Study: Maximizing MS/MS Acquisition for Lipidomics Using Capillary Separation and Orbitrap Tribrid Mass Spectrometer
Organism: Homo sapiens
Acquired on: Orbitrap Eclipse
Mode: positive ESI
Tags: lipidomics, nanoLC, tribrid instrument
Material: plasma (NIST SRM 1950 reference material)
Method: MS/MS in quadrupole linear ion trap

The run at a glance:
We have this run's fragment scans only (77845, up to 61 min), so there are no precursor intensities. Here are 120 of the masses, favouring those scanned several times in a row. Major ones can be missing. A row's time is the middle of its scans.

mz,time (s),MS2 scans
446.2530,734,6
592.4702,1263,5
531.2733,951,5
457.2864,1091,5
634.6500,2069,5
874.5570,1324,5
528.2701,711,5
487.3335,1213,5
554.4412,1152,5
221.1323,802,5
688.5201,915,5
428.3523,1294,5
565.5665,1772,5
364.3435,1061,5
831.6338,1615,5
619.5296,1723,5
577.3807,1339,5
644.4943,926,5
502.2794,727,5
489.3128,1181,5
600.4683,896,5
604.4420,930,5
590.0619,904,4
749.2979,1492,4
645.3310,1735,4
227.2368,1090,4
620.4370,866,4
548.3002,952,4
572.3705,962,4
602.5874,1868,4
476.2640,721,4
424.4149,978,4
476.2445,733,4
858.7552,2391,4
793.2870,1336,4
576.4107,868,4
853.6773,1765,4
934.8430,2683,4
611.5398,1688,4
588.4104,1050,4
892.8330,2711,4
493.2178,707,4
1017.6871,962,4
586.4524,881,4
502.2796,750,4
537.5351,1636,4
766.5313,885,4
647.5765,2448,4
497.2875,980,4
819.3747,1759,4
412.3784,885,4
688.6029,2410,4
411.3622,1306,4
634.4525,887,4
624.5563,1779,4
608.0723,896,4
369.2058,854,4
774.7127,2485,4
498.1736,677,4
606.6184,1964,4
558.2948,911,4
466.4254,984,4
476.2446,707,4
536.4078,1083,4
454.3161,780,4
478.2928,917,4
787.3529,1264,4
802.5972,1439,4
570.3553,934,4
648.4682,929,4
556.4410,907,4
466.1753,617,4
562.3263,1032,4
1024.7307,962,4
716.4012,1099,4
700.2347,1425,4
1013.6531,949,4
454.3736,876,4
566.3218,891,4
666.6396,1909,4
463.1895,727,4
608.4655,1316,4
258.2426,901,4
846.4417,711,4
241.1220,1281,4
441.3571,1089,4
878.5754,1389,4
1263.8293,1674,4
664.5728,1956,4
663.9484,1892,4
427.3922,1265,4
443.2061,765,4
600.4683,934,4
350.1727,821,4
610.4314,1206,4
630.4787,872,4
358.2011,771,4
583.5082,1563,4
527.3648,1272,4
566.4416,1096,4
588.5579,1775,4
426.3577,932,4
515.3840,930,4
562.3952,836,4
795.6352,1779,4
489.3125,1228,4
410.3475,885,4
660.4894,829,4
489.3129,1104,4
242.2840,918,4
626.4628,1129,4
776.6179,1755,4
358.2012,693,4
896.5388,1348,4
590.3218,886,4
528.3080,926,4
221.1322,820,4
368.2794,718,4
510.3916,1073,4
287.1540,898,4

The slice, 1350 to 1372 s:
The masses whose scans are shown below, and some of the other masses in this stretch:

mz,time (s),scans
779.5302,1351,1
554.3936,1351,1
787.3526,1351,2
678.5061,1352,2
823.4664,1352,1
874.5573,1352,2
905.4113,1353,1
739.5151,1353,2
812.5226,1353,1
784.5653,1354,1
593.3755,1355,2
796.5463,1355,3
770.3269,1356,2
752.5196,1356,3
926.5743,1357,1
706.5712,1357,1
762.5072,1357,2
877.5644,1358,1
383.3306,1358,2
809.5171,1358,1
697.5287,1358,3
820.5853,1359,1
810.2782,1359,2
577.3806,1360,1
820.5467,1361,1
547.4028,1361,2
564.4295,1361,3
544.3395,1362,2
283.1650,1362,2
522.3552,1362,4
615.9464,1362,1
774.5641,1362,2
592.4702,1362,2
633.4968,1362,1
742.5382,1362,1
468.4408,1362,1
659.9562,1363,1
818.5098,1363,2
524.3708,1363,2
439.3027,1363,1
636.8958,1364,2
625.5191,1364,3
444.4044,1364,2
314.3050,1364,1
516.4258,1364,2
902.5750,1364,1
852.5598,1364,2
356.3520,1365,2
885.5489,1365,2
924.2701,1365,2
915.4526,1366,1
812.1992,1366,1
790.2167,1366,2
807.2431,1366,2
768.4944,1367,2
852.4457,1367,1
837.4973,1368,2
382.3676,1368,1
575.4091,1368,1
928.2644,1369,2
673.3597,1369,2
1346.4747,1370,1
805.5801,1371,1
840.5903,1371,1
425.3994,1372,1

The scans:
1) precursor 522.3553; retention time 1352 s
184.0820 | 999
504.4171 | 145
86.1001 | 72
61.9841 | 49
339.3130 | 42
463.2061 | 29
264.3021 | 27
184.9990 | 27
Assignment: The ion is C26H53NO7P+. A better scan would help confirm this.

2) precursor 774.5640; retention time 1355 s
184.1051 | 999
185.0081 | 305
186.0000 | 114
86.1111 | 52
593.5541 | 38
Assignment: Best ion formula, uncertain: C42H81NO9P+. Some main peaks are unassigned, so the spectrum may be mixed.

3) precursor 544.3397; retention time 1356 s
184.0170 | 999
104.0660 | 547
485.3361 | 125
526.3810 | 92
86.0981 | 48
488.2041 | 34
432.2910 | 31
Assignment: Best ion formula, uncertain: C28H51NO7P+. A better scan would help confirm this.

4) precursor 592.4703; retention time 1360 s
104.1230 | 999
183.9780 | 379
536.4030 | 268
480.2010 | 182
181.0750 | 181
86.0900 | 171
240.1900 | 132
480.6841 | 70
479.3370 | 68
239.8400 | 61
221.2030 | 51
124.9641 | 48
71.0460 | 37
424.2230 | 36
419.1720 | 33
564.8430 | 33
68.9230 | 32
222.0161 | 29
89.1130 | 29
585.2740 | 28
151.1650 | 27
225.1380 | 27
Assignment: The ion is C32H67NO6P+. A better scan would help confirm this.

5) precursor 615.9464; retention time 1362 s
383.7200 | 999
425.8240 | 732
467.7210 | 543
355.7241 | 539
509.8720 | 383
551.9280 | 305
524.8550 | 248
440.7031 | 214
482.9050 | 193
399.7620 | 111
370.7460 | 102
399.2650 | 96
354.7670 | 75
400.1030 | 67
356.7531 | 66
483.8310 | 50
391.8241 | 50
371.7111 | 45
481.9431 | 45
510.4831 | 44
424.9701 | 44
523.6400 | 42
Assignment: Likely inorganic or metal-containing ion.

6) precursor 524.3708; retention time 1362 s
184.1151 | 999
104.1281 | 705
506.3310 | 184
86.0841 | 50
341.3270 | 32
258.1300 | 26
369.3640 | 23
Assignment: The ion is C26H55NO7P+. A better scan would help confirm this. Some main peaks are unassigned, so the spectrum may be mixed.

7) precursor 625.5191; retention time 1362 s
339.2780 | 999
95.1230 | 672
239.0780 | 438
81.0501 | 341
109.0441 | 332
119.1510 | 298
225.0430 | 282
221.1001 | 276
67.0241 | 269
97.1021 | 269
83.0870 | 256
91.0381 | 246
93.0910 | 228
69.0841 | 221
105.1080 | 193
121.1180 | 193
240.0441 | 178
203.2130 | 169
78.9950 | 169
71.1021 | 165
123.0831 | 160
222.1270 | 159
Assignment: The ion is C41H69O4+. A better scan would help confirm this. Some main peaks are unassigned, so the spectrum may be mixed.

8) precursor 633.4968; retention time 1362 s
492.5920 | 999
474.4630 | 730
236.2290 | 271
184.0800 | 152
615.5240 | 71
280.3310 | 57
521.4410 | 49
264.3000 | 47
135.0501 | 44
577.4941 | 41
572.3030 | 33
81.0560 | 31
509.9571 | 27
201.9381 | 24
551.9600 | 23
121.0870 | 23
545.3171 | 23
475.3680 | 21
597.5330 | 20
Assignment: Best ion formula, uncertain: C34H70N2O6P+.

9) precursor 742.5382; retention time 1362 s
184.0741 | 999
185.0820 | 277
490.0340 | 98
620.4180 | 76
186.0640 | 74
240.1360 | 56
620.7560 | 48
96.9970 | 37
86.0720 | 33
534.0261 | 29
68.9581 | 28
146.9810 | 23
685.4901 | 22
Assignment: Best ion formula, uncertain: C41H77NO8P+.

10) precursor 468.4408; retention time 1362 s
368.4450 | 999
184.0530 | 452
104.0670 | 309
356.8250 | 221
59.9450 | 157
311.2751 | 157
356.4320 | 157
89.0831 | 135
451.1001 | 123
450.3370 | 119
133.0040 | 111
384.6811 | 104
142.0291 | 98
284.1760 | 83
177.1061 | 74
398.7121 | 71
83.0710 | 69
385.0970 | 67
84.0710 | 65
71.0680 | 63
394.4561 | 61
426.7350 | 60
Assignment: Best ion formula, uncertain: C29H58NO3+.

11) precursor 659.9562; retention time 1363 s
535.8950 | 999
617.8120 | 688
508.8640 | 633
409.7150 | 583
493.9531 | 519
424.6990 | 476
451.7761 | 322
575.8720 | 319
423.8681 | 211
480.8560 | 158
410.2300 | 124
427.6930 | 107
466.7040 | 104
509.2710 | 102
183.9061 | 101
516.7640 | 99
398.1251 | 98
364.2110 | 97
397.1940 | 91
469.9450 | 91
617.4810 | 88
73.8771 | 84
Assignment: Likely inorganic or metal-containing ion.

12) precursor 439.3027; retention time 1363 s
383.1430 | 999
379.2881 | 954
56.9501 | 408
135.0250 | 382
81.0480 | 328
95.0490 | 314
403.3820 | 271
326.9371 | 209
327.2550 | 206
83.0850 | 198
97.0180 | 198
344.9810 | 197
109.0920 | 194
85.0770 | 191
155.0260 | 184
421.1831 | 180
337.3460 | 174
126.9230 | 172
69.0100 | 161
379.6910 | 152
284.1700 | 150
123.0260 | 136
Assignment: No confident formula. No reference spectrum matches.

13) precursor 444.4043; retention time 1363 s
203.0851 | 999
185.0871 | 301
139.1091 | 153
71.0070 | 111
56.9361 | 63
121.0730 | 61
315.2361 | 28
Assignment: Best ion formula, uncertain: C26H54NO4+.

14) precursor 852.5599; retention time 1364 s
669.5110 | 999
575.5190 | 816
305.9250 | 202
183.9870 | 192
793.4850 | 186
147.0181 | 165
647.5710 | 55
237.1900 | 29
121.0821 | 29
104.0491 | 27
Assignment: Losses from the precursor: C3H9N to 793.4850. Best ion formula, uncertain: C48H79NNaO10+. This ion alone may not settle the call.

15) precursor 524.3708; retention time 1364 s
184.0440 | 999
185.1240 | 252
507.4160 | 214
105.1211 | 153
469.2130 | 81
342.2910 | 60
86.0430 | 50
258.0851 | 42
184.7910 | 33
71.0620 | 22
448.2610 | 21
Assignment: The ion is C26H55NO7P+.

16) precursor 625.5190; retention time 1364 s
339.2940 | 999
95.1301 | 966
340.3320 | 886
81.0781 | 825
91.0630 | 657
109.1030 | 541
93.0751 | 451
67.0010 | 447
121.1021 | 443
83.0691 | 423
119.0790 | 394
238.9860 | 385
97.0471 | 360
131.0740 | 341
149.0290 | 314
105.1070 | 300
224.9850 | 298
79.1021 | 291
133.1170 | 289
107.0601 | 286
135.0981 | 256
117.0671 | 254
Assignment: The ion is C41H69O4+. A better scan would help confirm this. Some main peaks are unassigned, so the spectrum may be mixed.

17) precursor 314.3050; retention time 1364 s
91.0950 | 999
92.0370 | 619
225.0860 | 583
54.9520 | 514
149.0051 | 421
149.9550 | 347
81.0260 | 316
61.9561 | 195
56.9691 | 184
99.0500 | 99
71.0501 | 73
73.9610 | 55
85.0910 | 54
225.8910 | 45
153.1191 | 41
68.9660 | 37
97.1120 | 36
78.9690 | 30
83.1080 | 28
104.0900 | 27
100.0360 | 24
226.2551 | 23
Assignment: Best ion formula, uncertain: C19H40NO2+. Some main peaks are unassigned, so the spectrum may be mixed.

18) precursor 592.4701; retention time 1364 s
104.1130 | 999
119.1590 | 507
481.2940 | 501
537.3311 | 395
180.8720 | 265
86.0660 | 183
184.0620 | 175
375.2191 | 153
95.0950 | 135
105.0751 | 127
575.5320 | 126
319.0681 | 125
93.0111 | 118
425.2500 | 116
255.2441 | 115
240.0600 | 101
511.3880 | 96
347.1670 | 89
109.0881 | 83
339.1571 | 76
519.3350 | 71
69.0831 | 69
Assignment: The ion is C32H67NO6P+. A better scan would help confirm this. Some main peaks are unassigned, so the spectrum may be mixed.

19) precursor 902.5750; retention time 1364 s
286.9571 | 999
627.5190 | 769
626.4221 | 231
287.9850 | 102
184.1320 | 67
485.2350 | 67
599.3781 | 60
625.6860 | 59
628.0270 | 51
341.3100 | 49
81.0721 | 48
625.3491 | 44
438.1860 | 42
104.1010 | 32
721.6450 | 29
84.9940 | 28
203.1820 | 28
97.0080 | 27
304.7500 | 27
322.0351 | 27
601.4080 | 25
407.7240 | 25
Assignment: Best ion formula, uncertain: C47H85NO13P+.

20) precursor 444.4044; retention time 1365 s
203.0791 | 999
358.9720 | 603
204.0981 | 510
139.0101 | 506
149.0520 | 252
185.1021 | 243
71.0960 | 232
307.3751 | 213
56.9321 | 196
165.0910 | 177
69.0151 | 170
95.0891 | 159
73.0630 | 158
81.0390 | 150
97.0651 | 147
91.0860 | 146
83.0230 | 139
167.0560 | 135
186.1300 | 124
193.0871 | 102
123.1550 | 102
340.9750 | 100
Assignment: Best ion formula, uncertain: C26H54NO4+. Some main peaks are unassigned, so the spectrum may be mixed.

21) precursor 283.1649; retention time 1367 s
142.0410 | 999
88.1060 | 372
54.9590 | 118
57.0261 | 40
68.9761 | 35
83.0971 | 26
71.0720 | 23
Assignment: Best ion formula, uncertain: C14H23N2O4+. A better scan would help confirm this.
Ranked candidates for C7H11NO2 [2M+H]+:
  1-morpholin-4-ylprop-2-en-1-one, C=CC(=O)N1CCOCC1: 24%
  something else: 76%

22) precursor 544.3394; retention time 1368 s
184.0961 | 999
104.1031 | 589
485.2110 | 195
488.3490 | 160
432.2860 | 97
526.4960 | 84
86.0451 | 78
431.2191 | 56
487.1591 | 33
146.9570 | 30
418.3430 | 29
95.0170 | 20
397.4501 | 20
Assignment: C28H51NO7P+; most likely C28H50NO7P as [M+H]+. No structure assigned. A better scan would help confirm this.

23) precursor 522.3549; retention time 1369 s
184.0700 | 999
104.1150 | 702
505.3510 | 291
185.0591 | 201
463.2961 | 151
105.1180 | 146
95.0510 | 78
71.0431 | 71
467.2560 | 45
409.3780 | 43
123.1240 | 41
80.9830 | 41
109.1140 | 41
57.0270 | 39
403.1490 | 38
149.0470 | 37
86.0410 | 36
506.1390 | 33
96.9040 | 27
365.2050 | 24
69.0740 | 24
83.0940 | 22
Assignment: Best ion formula, uncertain: C26H53NO7P+.

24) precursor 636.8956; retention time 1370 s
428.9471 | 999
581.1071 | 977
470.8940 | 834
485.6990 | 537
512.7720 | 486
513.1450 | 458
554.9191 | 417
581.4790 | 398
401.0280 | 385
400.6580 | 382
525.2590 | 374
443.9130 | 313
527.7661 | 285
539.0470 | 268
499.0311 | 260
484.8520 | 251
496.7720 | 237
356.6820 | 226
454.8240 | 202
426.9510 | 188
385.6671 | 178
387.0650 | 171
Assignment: Likely inorganic or metal-containing ion.

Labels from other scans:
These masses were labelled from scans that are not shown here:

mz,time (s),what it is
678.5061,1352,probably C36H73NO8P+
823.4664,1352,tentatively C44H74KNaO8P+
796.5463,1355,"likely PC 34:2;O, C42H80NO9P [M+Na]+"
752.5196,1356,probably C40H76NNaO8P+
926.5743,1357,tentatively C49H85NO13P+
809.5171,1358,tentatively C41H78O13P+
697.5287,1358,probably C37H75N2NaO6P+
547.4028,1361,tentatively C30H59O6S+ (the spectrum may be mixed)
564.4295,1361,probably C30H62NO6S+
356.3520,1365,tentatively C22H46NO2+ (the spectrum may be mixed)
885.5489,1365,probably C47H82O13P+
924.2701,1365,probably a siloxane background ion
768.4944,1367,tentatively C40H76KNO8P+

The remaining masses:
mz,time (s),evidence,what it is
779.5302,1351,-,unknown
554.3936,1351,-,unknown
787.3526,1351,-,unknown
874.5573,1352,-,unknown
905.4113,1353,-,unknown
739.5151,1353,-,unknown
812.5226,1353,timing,probably [M+K]+ of the molecule that gives 796.5463 (likely PC 34:2;O)
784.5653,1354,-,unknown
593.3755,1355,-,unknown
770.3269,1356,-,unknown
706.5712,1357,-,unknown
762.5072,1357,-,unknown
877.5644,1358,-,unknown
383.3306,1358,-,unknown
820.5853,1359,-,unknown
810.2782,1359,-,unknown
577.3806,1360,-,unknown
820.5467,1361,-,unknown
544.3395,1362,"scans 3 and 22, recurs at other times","probably C28H50NO7P [M+H]+ (perhaps background, or a peak's tail)"
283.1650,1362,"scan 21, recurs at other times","tentatively C14H23N2O4+ (perhaps background, or a peak's tail)"
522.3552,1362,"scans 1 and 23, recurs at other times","probably C26H53NO7P+ (perhaps background, or a peak's tail)"
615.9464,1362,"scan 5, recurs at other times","probably an inorganic or metal-containing ion (perhaps background, or a peak's tail)"
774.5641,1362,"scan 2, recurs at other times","tentatively C42H81NO9P+ (the spectrum may be mixed) (perhaps background, or a peak's tail)"
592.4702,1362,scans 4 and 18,probably C32H67NO6P+
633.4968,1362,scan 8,tentatively C34H70N2O6P+
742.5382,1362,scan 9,tentatively C41H77NO8P+
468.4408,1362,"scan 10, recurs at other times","tentatively C29H58NO3+ (perhaps background, or a peak's tail)"
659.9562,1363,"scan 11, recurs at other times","probably an inorganic or metal-containing ion (perhaps background, or a peak's tail)"
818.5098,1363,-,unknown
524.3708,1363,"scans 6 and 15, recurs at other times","probably C26H55NO7P+ (the spectrum may be mixed) (perhaps background, or a peak's tail)"
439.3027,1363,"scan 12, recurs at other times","unknown (perhaps background, or a peak's tail)"
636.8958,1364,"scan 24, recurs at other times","probably an inorganic or metal-containing ion (perhaps background, or a peak's tail)"
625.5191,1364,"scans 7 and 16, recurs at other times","probably C41H69O4+ (the spectrum may be mixed) (perhaps background, or a peak's tail)"
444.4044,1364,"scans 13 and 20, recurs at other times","tentatively C26H54NO4+ (perhaps background, or a peak's tail)"
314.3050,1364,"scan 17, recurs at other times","tentatively C19H40NO2+ (the spectrum may be mixed) (perhaps background, or a peak's tail)"
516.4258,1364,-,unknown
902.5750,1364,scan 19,tentatively C47H85NO13P+
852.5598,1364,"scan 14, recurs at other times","tentatively C48H79NNaO10+ (perhaps background, or a peak's tail)"
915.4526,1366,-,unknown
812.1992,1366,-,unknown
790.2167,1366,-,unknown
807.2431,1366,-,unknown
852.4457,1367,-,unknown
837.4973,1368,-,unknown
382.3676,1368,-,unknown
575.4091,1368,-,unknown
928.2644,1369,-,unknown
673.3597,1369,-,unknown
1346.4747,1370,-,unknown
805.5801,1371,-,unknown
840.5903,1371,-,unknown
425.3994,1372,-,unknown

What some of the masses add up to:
- At 1355 s, 2 masses probably come from one molecule, likely PC 34:2;O (C42H80NO9P): 796.5463 [M+Na]+ and 812.5226 [M+K]+.